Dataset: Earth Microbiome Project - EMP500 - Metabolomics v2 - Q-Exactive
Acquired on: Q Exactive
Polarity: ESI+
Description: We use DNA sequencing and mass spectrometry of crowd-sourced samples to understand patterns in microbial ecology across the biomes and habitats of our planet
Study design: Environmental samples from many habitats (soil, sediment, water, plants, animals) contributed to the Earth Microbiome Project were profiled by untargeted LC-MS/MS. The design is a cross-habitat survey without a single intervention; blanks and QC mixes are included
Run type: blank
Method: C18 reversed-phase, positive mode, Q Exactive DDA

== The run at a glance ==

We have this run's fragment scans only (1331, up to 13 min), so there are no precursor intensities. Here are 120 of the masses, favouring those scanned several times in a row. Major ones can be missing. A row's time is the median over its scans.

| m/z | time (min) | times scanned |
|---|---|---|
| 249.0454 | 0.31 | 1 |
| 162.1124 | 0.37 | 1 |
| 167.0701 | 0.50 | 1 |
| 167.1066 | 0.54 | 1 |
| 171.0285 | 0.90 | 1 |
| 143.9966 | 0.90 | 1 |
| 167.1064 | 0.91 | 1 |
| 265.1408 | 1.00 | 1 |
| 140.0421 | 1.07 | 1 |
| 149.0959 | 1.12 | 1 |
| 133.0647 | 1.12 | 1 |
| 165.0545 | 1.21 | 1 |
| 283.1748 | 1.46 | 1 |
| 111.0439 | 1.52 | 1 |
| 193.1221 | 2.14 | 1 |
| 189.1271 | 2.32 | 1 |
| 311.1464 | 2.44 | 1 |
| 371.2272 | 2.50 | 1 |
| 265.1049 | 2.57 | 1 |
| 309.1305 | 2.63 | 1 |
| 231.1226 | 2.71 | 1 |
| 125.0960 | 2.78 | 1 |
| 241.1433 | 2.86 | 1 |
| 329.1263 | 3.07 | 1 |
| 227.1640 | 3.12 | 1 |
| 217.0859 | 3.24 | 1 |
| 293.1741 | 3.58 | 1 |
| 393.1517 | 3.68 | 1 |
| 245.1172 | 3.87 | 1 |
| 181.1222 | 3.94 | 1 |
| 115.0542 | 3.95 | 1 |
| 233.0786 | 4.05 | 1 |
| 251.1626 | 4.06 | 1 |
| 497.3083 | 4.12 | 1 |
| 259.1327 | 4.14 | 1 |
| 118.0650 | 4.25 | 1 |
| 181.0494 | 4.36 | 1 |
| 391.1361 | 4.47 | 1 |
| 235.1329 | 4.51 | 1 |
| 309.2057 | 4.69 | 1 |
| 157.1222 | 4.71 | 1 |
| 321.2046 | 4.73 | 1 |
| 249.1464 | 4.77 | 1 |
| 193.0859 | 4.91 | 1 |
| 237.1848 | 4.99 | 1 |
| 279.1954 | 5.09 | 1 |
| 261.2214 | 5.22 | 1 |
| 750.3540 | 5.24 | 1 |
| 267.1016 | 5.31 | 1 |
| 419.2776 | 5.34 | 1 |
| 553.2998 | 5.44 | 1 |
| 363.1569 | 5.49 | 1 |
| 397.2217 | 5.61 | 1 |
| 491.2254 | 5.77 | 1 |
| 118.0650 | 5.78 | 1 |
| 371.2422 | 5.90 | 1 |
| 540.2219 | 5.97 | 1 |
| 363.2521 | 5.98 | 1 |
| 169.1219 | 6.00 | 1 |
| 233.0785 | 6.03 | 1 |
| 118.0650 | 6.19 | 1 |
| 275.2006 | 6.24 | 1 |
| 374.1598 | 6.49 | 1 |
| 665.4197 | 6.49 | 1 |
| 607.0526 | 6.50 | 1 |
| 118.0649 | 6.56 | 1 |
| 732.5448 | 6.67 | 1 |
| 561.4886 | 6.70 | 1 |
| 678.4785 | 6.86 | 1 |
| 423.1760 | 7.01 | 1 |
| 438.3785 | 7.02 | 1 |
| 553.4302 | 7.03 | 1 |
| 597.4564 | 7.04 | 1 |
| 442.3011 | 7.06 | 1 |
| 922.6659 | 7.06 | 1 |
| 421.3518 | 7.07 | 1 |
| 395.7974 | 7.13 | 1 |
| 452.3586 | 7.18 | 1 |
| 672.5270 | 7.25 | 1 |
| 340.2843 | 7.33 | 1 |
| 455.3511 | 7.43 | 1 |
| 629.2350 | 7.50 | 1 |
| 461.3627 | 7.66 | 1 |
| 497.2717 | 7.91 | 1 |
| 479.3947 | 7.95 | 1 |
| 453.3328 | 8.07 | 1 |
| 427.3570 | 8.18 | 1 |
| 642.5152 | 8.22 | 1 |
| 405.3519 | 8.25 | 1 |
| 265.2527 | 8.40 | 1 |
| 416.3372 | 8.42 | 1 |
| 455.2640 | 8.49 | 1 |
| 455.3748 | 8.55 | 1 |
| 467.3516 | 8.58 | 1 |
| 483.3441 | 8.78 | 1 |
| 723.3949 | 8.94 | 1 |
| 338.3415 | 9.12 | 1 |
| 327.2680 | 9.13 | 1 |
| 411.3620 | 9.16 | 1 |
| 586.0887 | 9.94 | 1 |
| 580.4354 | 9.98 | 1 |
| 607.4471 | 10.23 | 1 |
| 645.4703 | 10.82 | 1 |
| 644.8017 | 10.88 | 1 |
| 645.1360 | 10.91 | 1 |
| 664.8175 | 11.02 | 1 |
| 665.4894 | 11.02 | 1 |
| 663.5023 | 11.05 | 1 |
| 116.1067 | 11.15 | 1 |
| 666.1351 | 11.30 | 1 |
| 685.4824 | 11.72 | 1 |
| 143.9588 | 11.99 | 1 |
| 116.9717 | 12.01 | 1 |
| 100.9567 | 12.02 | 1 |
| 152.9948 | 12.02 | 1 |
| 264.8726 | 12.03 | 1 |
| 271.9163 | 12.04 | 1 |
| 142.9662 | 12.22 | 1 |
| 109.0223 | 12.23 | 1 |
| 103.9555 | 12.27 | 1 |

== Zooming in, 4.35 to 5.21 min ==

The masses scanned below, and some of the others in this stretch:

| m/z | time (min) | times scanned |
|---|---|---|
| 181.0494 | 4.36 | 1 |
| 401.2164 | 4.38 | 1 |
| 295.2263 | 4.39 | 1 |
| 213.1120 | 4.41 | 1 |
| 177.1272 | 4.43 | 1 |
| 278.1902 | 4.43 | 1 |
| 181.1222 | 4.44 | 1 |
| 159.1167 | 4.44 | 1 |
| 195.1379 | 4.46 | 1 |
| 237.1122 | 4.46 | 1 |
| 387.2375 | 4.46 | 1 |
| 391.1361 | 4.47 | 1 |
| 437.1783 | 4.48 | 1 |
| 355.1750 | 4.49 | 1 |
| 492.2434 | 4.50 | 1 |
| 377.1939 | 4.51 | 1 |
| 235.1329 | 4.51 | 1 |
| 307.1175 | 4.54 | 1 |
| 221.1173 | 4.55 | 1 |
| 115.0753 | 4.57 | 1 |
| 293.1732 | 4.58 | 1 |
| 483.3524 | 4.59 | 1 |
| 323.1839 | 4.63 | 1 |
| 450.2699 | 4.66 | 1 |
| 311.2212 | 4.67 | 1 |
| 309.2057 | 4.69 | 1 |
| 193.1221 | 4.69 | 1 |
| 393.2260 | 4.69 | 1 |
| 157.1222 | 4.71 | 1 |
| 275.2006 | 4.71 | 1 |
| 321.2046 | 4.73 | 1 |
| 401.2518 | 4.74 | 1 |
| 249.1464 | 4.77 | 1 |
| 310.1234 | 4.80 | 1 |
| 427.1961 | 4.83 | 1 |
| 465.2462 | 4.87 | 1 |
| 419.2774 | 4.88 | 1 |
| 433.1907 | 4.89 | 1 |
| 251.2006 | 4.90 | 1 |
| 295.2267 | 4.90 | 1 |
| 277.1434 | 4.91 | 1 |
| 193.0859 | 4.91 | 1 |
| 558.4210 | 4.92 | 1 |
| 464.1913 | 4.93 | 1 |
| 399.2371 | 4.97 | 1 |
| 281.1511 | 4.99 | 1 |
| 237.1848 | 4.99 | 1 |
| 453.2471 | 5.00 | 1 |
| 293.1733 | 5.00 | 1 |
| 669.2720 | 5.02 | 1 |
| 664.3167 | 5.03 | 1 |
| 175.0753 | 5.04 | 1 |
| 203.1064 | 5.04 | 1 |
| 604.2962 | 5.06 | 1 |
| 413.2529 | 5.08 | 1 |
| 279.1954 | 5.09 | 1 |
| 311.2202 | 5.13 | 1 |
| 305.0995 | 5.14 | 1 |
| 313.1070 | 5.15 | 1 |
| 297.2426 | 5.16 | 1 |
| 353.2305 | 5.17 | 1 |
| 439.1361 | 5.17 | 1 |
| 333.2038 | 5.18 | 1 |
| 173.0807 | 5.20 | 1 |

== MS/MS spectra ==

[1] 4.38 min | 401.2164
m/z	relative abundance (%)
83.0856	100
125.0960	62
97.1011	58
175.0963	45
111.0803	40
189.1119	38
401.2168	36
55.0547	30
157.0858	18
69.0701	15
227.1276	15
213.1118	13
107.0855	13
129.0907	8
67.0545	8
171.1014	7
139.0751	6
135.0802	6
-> Tentative composition C20H33O8+.
Peak formulas, by exact mass:
- 401.2168: C20H33O8+ precursor
- 227.1276: C12H19O4+
- 213.1118: C11H17O4+
- 189.1119: C9H17O4+
- 175.0963: C8H15O4+
- 171.1014: C9H15O3+
- 157.0858: C8H13O3+
- 139.0751: C8H11O2+
- 135.0802: C9H11O+
- 129.0907: C7H13O2+
- 125.0960: C8H13O+
- 111.0803: C7H11O+
- 107.0855: C8H11+
- 97.1011: C7H13+
- 83.0856: C6H11+
- 69.0701: C5H9+
- 67.0545: C5H7+
- 55.0547: C4H7+

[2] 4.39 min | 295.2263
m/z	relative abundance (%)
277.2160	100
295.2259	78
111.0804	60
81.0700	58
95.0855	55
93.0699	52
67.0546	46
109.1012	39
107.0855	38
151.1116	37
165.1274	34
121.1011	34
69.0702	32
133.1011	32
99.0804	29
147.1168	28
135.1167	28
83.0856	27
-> The ion is C18H31O3+.
Peak formulas, by exact mass:
- 295.2259: C18H31O3+ precursor
- 277.2160: C18H29O2+ (loss of H2O)
- 165.1274: C11H17O+
- 151.1116: C10H15O+
- 147.1168: C11H15+
- 135.1167: C10H15+
- 133.1011: C10H13+
- 121.1011: C9H13+
- 111.0804: C7H11O+
- 109.1012: C8H13+
- 107.0855: C8H11+
- 99.0804: C6H11O+
- 95.0855: C7H11+
- 93.0699: C7H9+
- 83.0856: C6H11+
- 81.0700: C6H9+
- 69.0702: C5H9+
- 67.0546: C5H7+

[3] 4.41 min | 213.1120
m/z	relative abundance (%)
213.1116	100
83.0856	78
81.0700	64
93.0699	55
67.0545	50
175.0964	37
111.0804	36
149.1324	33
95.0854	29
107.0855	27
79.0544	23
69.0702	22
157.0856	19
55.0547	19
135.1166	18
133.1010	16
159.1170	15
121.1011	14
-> The ion is C11H17O4+.
Peak formulas, by exact mass:
- 213.1116: C11H17O4+ precursor
- 175.0964: C8H15O4+ (loss of C3H2)
- 157.0856: C8H13O3+ (loss of C3H4O)
- 135.1166: C10H15+ (loss of CH2O4)
- 133.1010: C10H13+ (loss of CH4O4)
- 121.1011: C9H13+ (loss of C2H4O4)
- 111.0804: C7H11O+
- 107.0855: C8H11+
- 95.0854: C7H11+
- 93.0699: C7H9+
- 83.0856: C6H11+
- 81.0700: C6H9+
- 79.0544: C6H7+
- 69.0702: C5H9+
- 67.0545: C5H7+
- 55.0547: C4H7+

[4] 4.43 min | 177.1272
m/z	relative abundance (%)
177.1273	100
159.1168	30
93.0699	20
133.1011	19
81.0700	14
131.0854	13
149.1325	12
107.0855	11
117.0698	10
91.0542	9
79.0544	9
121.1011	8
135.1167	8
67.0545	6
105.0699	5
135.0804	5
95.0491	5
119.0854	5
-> The ion is C12H17O+.
Peak formulas, by exact mass:
- 177.1273: C12H17O+ precursor
- 159.1168: C12H15+ (loss of H2O)
- 149.1325: C11H17+ (loss of CO)
- 135.1167: C10H15+ (loss of C2H2O)
- 135.0804: C9H11O+ (loss of C3H6)
- 133.1011: C10H13+ (loss of C2H4O)
- 131.0854: C10H11+ (loss of C2H6O)
- 121.1011: C9H13+ (loss of C3H4O)
- 119.0854: C9H11+ (loss of C3H6O)
- 117.0698: C9H9+ (loss of C3H8O)
- 107.0855: C8H11+ (loss of C4H6O)
- 105.0699: C8H9+ (loss of C4H8O)
- 95.0491: C6H7O+ (loss of C6H10)
- 93.0699: C7H9+ (loss of C5H8O)
- 91.0542: C7H7+ (loss of C5H10O)
- 81.0700: C6H9+ (loss of C6H8O)
- 79.0544: C6H7+ (loss of C6H10O)
- 67.0545: C5H7+

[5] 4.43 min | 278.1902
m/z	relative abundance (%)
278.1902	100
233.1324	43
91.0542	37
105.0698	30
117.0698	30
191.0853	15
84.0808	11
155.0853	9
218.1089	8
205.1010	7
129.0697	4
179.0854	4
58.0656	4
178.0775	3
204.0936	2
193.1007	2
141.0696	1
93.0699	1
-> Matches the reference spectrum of Amitriptyline. Formula C20H23N, ion [M+H]+, structure CN(C)CCC=C1c2ccccc2CCc2ccccc21.
Peak formulas, by exact mass:
- 278.1902: C20H24N+ precursor
- 233.1324: C18H17+ (loss of C2H7N)
- 218.1089: C17H14+•
- 205.1010: C16H13+ (piece *C=C1c2ccccc2CCc2ccccc21)
- 193.1007: C15H13+ (loss of C5H11N)
- 191.0853: C15H11+ (loss of C5H13N)
- 179.0854: C14H11+ (loss of C6H13N)
- 155.0853: C12H11+
- 141.0696: C11H9+
- 129.0697: C10H9+
- 117.0698: C9H9+
- 105.0698: C8H9+
- 91.0542: C7H7+ benzyl/tropylium
- 84.0808: C5H10N+
- 58.0656: C3H8N+ dimethyliminium

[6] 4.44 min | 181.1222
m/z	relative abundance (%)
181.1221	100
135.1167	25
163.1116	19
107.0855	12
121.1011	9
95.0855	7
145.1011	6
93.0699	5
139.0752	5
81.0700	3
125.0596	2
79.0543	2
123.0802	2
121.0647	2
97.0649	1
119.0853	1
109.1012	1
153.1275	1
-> [M+H]+, C11H16O2, CC1(C)CCCC2(C)OC(=O)C=C12, Dihydroactinidiolide [level 2].
Peak formulas, by exact mass:
- 181.1221: C11H17O2+ precursor
- 163.1116: C11H15O+ (loss of H2O)
- 153.1275: C10H17O+ (loss of CO)
- 145.1011: C11H13+ (loss of 2 H2O)
- 139.0752: C8H11O2+ (loss of C3H6)
- 135.1167: C10H15+ (loss of CH2O2)
- 125.0596: C7H9O2+ (loss of C4H8)
- 123.0802: C8H11O+ (loss of C3H6O)
- 121.1011: C9H13+ (loss of C2H4O2)
- 121.0647: C8H9O+ (loss of C3H8O)
- 119.0853: C9H11+ (loss of C2H6O2)
- 109.1012: C8H13+ (loss of C3H4O2)
- 107.0855: C8H11+ (loss of C3H6O2)
- 97.0649: C6H9O+ (loss of C5H8O)
- 95.0855: C7H11+ (loss of C4H6O2)
- 93.0699: C7H9+ (loss of C4H8O2)
- 81.0700: C6H9+
- 79.0543: C6H7+

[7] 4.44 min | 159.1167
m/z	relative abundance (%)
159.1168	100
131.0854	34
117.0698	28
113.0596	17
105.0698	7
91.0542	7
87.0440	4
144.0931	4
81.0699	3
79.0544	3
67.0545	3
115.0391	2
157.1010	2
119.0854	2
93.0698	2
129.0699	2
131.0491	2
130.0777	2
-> The ion is C12H15+.
Peak formulas, by exact mass:
- 159.1168: C12H15+ precursor
- 144.0931: C11H12+•
- 131.0854: C10H11+ (loss of C2H4)
- 129.0699: C10H9+ (loss of C2H6)
- 119.0854: C9H11+ (loss of C3H4)
- 117.0698: C9H9+ (loss of C3H6)
- 105.0698: C8H9+ (loss of C4H6)
- 93.0698: C7H9+ (loss of C5H6)
- 91.0542: C7H7+ (loss of C5H8)
- 81.0699: C6H9+ (loss of C6H6)
- 79.0544: C6H7+ (loss of C6H8)
- 67.0545: C5H7+ (loss of C7H8)

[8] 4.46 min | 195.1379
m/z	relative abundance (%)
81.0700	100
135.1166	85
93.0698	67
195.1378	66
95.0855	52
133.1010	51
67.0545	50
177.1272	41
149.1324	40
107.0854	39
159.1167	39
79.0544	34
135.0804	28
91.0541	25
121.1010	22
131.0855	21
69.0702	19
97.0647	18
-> The ion is C12H19O2+.
Peak formulas, by exact mass:
- 195.1378: C12H19O2+ precursor
- 177.1272: C12H17O+ (loss of H2O)
- 159.1167: C12H15+ (loss of 2 H2O)
- 149.1324: C11H17+ (loss of CH2O2)
- 135.1166: C10H15+ (loss of C2H4O2)
- 135.0804: C9H11O+ (loss of C3H8O)
- 133.1010: C10H13+ (loss of C2H6O2)
- 131.0855: C10H11+
- 121.1010: C9H13+ (loss of C3H6O2)
- 107.0854: C8H11+ (loss of C4H8O2)
- 97.0647: C6H9O+ (loss of C6H10O)
- 95.0855: C7H11+
- 93.0698: C7H9+
- 91.0541: C7H7+
- 81.0700: C6H9+
- 79.0544: C6H7+
- 69.0702: C5H9+
- 67.0545: C5H7+

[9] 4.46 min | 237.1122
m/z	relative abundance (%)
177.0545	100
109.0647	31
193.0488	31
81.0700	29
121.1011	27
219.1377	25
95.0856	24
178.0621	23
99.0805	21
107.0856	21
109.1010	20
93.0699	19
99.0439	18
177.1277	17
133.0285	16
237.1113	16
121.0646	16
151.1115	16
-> The ion is C13H17O4+.
Peak formulas, by exact mass:
- 237.1113: C13H17O4+ precursor
- 193.0488: C10H9O4+ (loss of C3H8)
- 178.0621: C10H10O3+•
- 177.0545: C10H9O3+ (loss of C3H8O)
- 151.1115: C10H15O+ (loss of C3H2O3)
- 133.0285: C8H5O2+
- 121.1011: C9H13+
- 121.0646: C8H9O+
- 109.1010: C8H13+
- 109.0647: C7H9O+
- 107.0856: C8H11+
- 99.0805: C6H11O+
- 99.0439: C5H7O2+
- 95.0856: C7H11+
- 93.0699: C7H9+
- 81.0700: C6H9+

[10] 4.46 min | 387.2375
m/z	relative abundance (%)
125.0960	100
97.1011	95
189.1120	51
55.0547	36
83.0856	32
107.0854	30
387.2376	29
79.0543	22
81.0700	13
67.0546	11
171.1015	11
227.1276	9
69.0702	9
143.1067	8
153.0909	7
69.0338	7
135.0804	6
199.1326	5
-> The ion is C20H35O7+.
Peak formulas, by exact mass:
- 387.2376: C20H35O7+ precursor
- 227.1276: C12H19O4+
- 199.1326: C11H19O3+
- 189.1120: C9H17O4+
- 171.1015: C9H15O3+
- 153.0909: C9H13O2+
- 143.1067: C8H15O2+
- 135.0804: C9H11O+
- 125.0960: C8H13O+
- 107.0854: C8H11+
- 97.1011: C7H13+
- 83.0856: C6H11+
- 81.0700: C6H9+
- 79.0543: C6H7+
- 69.0702: C5H9+
- 69.0338: C4H5O+
- 67.0546: C5H7+
- 55.0547: C4H7+

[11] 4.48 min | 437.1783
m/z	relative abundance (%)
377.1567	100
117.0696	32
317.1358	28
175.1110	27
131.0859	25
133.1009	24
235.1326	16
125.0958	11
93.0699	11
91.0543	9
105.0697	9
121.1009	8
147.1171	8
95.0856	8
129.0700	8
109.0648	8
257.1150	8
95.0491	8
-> Likely formula C20H30O9 ([M+Na]+, ion C20H30NaO9+).
Peak formulas, by exact mass:
- 377.1567: C18H26NaO7+ (loss of C2H4O2)
- 317.1358: C16H22NaO5+
- 257.1150: C14H18NaO3+
- 235.1326: C14H19O3+
- 175.1110: C12H15O+
- 147.1171: C11H15+
- 133.1009: C10H13+
- 131.0859: C10H11+
- 129.0700: C10H9+
- 125.0958: C8H13O+
- 121.1009: C9H13+
- 117.0696: C9H9+
- 109.0648: C7H9O+
- 105.0697: C8H9+
- 95.0856: C7H11+
- 95.0491: C6H7O+
- 93.0699: C7H9+
- 91.0543: C7H7+

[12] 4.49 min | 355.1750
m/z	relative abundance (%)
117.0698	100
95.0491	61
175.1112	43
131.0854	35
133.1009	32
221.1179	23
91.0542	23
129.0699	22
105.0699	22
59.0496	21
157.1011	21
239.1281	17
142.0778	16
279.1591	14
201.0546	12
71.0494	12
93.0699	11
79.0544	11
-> Likely formula C18H26O7 ([M+H]+, ion C18H27O7+).
Peak formulas, by exact mass:
- 279.1591: C16H23O4+ (loss of C2H4O3)
- 239.1281: C13H19O4+
- 221.1179: C13H17O3+
- 175.1112: C12H15O+
- 157.1011: C12H13+
- 142.0778: C11H10+•
- 133.1009: C10H13+
- 131.0854: C10H11+
- 129.0699: C10H9+
- 117.0698: C9H9+
- 105.0699: C8H9+
- 95.0491: C6H7O+
- 93.0699: C7H9+
- 91.0542: C7H7+
- 79.0544: C6H7+
- 71.0494: C4H7O+
- 59.0496: C3H7O+

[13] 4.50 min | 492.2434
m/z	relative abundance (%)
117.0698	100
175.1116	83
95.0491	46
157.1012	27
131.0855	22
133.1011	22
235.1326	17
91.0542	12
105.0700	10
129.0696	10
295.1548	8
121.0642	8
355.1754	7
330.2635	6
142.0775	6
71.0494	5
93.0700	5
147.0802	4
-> Likely formula C22H34O11 ([M+NH4]+, ion C22H38NO11+).
Peak formulas, by exact mass:
- 355.1754: C18H27O7+
- 330.2635: C18H36NO4+
- 295.1548: C16H23O5+
- 235.1326: C14H19O3+
- 175.1116: C12H15O+
- 157.1012: C12H13+
- 147.0802: C10H11O+
- 133.1011: C10H13+
- 131.0855: C10H11+
- 129.0696: C10H9+
- 121.0642: C8H9O+
- 117.0698: C9H9+
- 105.0700: C8H9+
- 95.0491: C6H7O+
- 93.0700: C7H9+
- 91.0542: C7H7+
- 71.0494: C4H7O+

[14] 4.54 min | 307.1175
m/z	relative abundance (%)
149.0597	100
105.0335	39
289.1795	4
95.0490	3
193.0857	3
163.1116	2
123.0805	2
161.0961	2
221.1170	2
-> The ion is C16H19O6+.
Peak formulas, by exact mass:
- 149.0597: C9H9O2+
- 105.0335: C7H5O+

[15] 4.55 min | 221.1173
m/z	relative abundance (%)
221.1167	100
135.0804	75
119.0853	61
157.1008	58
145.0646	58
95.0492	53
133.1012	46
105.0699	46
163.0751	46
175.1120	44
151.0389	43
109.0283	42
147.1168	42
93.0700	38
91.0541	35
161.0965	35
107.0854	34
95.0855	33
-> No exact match. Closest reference: Dihydroartemisinin, CC1CCC2C(C)C(O)OC3OC4(C)CCC1C32OO4 ([M+H-2H2O]+ 249.1485), shifted by -28.0313 (-C2H4). That gives C13H17O3+. The formula is firmer than the structure.
Peak formulas, by exact mass:
- 221.1167: C13H17O3+ precursor
- 175.1120: C12H15O+ (loss of CH2O2)
- 163.0751: C10H11O2+ (loss of C3H6O)
- 161.0965: C11H13O+ (loss of C2H4O2)
- 157.1008: C12H13+ (loss of CH2O2 + H2O)
- 147.1168: C11H15+ (loss of C2H2O3)
- 145.0646: C10H9O+ (loss of C3H8O2)
- 135.0804: C9H11O+ (loss of C4H6O2)
- 133.1012: C10H13+ (loss of C3H4O3)
- 119.0853: C9H11+
- 109.0283: C6H5O2+
- 107.0854: C8H11+
- 105.0699: C8H9+
- 95.0855: C7H11+
- 95.0492: C6H7O+
- 93.0700: C7H9+
- 91.0541: C7H7+

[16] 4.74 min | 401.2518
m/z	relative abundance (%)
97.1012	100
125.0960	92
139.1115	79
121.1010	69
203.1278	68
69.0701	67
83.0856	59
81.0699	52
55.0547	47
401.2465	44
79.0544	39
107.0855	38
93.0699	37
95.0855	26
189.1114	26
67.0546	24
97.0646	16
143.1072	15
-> Likely formula C21H36O7 ([M+H]+, ion C21H37O7+). This scan alone may not settle the call.
Peak formulas, by exact mass:
- 203.1278: C10H19O4+
- 189.1114: C9H17O4+
- 143.1072: C8H15O2+
- 139.1115: C9H15O+
- 125.0960: C8H13O+
- 121.1010: C9H13+
- 107.0855: C8H11+
- 97.1012: C7H13+
- 97.0646: C6H9O+
- 95.0855: C7H11+
- 93.0699: C7H9+
- 83.0856: C6H11+
- 81.0699: C6H9+
- 79.0544: C6H7+
- 69.0701: C5H9+
- 67.0546: C5H7+
- 55.0547: C4H7+

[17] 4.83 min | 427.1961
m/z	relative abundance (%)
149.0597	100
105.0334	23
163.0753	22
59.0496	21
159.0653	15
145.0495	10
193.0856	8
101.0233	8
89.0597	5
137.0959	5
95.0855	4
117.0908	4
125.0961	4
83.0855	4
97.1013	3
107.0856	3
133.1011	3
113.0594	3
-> Tentative composition C21H31O9+. Another ion of the same compound would help confirm this.
Peak formulas, by exact mass:
- 193.0856: C11H13O3+
- 163.0753: C10H11O2+
- 159.0653: C7H11O4+
- 149.0597: C9H9O2+
- 145.0495: C6H9O4+
- 137.0959: C9H13O+
- 125.0961: C8H13O+
- 117.0908: C6H13O2+
- 105.0334: C7H5O+
- 101.0233: C4H5O3+
- 95.0855: C7H11+
- 89.0597: C4H9O2+
- 59.0496: C3H7O+

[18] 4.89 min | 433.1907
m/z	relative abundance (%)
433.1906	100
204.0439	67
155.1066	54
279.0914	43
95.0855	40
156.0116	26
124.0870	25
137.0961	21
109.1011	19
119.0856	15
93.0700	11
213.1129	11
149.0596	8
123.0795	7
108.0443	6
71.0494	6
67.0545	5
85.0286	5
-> Likely formula C21H28N4O4S ([M+H]+, ion C21H29N4O4S+).
Peak formulas, by exact mass:
- 433.1906: C21H29N4O4S+ precursor
- 279.0914: C12H15N4O2S+
- 156.0116: C6H6NO2S+
- 155.1066: C9H15O2+
- 149.0596: C9H9O2+
- 137.0961: C9H13O+
- 124.0870: C6H10N3+
- 123.0795: C8H11O+
- 119.0856: C9H11+
- 109.1011: C8H13+
- 108.0443: C6H6NO+
- 95.0855: C7H11+
- 93.0700: C7H9+
- 85.0286: C4H5O2+
- 71.0494: C4H7O+
- 67.0545: C5H7+

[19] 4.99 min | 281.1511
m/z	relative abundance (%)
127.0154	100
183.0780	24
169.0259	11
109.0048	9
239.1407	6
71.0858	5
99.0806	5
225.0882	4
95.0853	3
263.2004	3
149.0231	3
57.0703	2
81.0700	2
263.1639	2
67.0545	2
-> The ion is C17H22NaO2+. Another ion of the same compound would help confirm this.
Peak formulas, by exact mass:
- 239.1407: C15H20NaO+ (loss of C2H2O)
- 183.0780: C11H12NaO+ (loss of C6H10O)
- 169.0259: C9H6NaO2+
- 127.0154: C7H4NaO+
- 99.0806: C6H11O+
- 71.0858: C5H11+

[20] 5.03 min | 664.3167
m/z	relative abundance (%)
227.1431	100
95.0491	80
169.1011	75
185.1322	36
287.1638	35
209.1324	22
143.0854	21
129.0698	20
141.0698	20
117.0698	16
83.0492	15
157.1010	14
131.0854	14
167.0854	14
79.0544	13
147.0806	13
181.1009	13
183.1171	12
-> Likely formula C30H46O15 ([M+NH4]+, ion C30H50NO15+).
Peak formulas, by exact mass:
- 287.1638: C18H23O3+
- 227.1431: C16H19O+
- 209.1324: C16H17+
- 185.1322: C14H17+
- 183.1171: C14H15+
- 181.1009: C14H13+
- 169.1011: C13H13+
- 167.0854: C13H11+
- 157.1010: C12H13+
- 147.0806: C10H11O+
- 143.0854: C11H11+
- 141.0698: C11H9+
- 131.0854: C10H11+
- 129.0698: C10H9+
- 117.0698: C9H9+
- 95.0491: C6H7O+
- 83.0492: C5H7O+
- 79.0544: C6H7+

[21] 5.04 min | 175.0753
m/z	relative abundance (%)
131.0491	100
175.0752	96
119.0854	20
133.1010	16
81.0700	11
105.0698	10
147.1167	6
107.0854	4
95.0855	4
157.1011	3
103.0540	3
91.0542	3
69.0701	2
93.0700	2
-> The ion is C11H11O2+.
Peak formulas, by exact mass:
- 175.0752: C11H11O2+ precursor
- 131.0491: C9H7O+ (loss of C2H4O)
- 119.0854: C9H11+ (loss of C2O2)
- 105.0698: C8H9+ (loss of C3H2O2)

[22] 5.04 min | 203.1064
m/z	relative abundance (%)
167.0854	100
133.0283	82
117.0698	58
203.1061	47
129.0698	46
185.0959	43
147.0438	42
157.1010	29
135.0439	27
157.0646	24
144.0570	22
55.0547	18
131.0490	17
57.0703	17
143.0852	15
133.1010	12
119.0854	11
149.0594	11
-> The ion is C13H15O2+.
Peak formulas, by exact mass:
- 203.1061: C13H15O2+ precursor
- 185.0959: C13H13O+ (loss of H2O)
- 167.0854: C13H11+ (loss of 2 H2O)
- 157.1010: C12H13+ (loss of CH2O2)
- 157.0646: C11H9O+ (loss of C2H6O)
- 149.0594: C9H9O2+ (loss of C4H6)
- 147.0438: C9H7O2+ (loss of C4H8)
- 144.0570: C10H8O+•
- 143.0852: C11H11+ (loss of C2H4O2)
- 135.0439: C8H7O2+ (loss of C5H8)
- 133.1010: C10H13+ (loss of C3H2O2)
- 133.0283: C8H5O2+ (loss of C5H10)
- 131.0490: C9H7O+ (loss of C4H8O)
- 129.0698: C10H9+ (loss of C3H6O2)
- 119.0854: C9H11+ (loss of C4H4O2)
- 117.0698: C9H9+ (loss of C4H6O2)
- 57.0703: C4H9+
- 55.0547: C4H7+

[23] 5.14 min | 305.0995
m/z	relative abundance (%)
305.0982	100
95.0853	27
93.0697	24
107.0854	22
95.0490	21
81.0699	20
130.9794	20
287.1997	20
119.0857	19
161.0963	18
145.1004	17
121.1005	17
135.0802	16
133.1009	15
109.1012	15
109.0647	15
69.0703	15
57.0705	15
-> Tentative composition C14H18NaO6+.
Structure candidates for C14H18O6 [M+Na]+, most likely first:
- diethyl 2,5-dioxobicyclo[2.2.2]octane-1,4-dicarboxylate, CCOC(=O)C12CCC(C(=O)OCC)(CC1=O)C(=O)C2 0.19
- none of these 0.81
Peak formulas, by exact mass:
- 305.0982: C14H18NaO6+ precursor
- 161.0963: C11H13O+
- 145.1004: C11H13+
- 135.0802: C9H11O+
- 133.1009: C10H13+
- 121.1005: C9H13+
- 119.0857: C9H11+
- 109.1012: C8H13+
- 109.0647: C7H9O+
- 107.0854: C8H11+
- 95.0853: C7H11+
- 95.0490: C6H7O+
- 93.0697: C7H9+
- 81.0699: C6H9+
- 69.0703: C5H9+
- 57.0705: C4H9+

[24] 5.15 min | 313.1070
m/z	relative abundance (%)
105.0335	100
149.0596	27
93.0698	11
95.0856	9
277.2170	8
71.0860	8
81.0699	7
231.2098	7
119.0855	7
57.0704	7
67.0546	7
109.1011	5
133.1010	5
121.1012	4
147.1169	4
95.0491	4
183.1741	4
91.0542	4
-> Likely formula C18H16O5 ([M+H]+, ion C18H17O5+).
Peak formulas, by exact mass:
- 149.0596: C9H9O2+
- 133.1010: C10H13+
- 119.0855: C9H11+
- 105.0335: C7H5O+
- 95.0856: C7H11+
- 93.0698: C7H9+
- 81.0699: C6H9+
- 67.0546: C5H7+
- 57.0704: C4H9+

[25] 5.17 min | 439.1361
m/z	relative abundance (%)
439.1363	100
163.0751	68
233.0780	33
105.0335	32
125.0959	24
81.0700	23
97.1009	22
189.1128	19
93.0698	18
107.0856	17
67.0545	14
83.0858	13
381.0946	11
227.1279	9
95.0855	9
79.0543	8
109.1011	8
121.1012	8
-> Likely formula C22H24O8 ([M+Na]+, ion C22H24NaO8+).
Peak formulas, by exact mass:
- 439.1363: C22H24NaO8+ precursor
- 381.0946: C19H18NaO7+ (loss of C3H6O)
- 233.0780: C11H14NaO4+
- 227.1279: C12H19O4+
- 189.1128: C9H17O4+
- 163.0751: C10H11O2+
- 125.0959: C8H13O+
- 121.1012: C9H13+
- 109.1011: C8H13+
- 107.0856: C8H11+
- 105.0335: C7H5O+
- 97.1009: C7H13+
- 95.0855: C7H11+
- 93.0698: C7H9+
- 83.0858: C6H11+
- 81.0700: C6H9+
- 79.0543: C6H7+
- 67.0545: C5H7+

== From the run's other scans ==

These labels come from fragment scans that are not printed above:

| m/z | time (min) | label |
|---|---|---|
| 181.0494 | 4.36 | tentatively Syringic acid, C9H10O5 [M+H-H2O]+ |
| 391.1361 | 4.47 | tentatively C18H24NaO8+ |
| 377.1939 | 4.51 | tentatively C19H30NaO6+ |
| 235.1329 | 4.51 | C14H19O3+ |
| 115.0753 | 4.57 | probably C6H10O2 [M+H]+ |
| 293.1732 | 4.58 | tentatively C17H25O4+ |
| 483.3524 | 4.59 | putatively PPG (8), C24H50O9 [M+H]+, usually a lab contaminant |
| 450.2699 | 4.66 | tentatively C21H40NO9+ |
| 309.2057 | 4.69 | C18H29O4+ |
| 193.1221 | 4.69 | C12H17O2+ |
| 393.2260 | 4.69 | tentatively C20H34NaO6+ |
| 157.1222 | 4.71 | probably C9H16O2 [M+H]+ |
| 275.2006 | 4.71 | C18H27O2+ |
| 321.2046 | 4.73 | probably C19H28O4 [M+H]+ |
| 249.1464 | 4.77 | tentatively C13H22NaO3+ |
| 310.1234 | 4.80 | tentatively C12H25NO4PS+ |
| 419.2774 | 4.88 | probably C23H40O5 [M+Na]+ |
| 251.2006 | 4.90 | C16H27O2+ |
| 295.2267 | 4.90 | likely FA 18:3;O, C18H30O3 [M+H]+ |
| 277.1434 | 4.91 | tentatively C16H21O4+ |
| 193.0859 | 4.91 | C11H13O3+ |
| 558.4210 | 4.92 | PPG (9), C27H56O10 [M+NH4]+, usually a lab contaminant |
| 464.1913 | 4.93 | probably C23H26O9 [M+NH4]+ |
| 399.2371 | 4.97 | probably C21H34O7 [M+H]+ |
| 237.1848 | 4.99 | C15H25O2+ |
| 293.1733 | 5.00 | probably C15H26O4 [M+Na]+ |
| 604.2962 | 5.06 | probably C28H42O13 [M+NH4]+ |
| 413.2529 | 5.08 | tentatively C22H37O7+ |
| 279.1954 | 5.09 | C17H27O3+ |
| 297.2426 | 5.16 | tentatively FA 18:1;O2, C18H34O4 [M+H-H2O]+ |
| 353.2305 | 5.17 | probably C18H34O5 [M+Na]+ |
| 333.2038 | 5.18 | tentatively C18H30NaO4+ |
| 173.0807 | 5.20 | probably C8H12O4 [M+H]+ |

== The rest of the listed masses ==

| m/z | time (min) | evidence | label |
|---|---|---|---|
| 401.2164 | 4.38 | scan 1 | tentatively C20H33O8+ |
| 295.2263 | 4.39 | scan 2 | C18H31O3+ |
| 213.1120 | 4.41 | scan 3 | C11H17O4+ |
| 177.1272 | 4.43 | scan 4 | C12H17O+ |
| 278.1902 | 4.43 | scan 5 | putatively Amitriptyline, C20H23N [M+H]+ |
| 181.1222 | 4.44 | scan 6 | putatively Dihydroactinidiolide, C11H16O2 [M+H]+ |
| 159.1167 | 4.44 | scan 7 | C12H15+ |
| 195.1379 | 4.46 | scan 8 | C12H19O2+ |
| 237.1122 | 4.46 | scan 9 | C13H17O4+ |
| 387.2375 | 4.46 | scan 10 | C20H35O7+ |
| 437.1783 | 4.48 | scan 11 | probably C20H30O9 [M+Na]+ |
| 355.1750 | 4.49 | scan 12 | probably C18H26O7 [M+H]+ |
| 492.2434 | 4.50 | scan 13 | probably C22H34O11 [M+NH4]+ |
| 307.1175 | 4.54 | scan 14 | C16H19O6+ |
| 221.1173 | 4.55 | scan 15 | C13H17O3+ |
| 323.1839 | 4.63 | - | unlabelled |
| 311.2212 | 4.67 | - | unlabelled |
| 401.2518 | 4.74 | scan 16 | probably C21H36O7 [M+H]+ |
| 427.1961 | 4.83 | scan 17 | tentatively C21H31O9+ |
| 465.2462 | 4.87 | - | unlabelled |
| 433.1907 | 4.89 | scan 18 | probably C21H28N4O4S [M+H]+ |
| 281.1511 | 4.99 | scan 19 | probably C17H22NaO2+ |
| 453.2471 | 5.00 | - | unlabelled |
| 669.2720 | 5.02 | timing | probably [M+Na]+ of the molecule that gives 664.3167 (C30H46O15) |
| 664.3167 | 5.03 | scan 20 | probably C30H46O15 [M+NH4]+ |
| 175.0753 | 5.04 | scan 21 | C11H11O2+ |
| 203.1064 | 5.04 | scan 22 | C13H15O2+ |
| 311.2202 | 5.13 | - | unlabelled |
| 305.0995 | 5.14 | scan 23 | tentatively C14H18NaO6+ |
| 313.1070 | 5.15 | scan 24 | probably C18H16O5 [M+H]+ |
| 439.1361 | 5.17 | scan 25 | probably C22H24O8 [M+Na]+ |

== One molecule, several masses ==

- At 5.03 min, 2 masses probably come from one molecule, C30H46O15: 664.3167 [M+NH4]+ and 669.2720 [M+Na]+.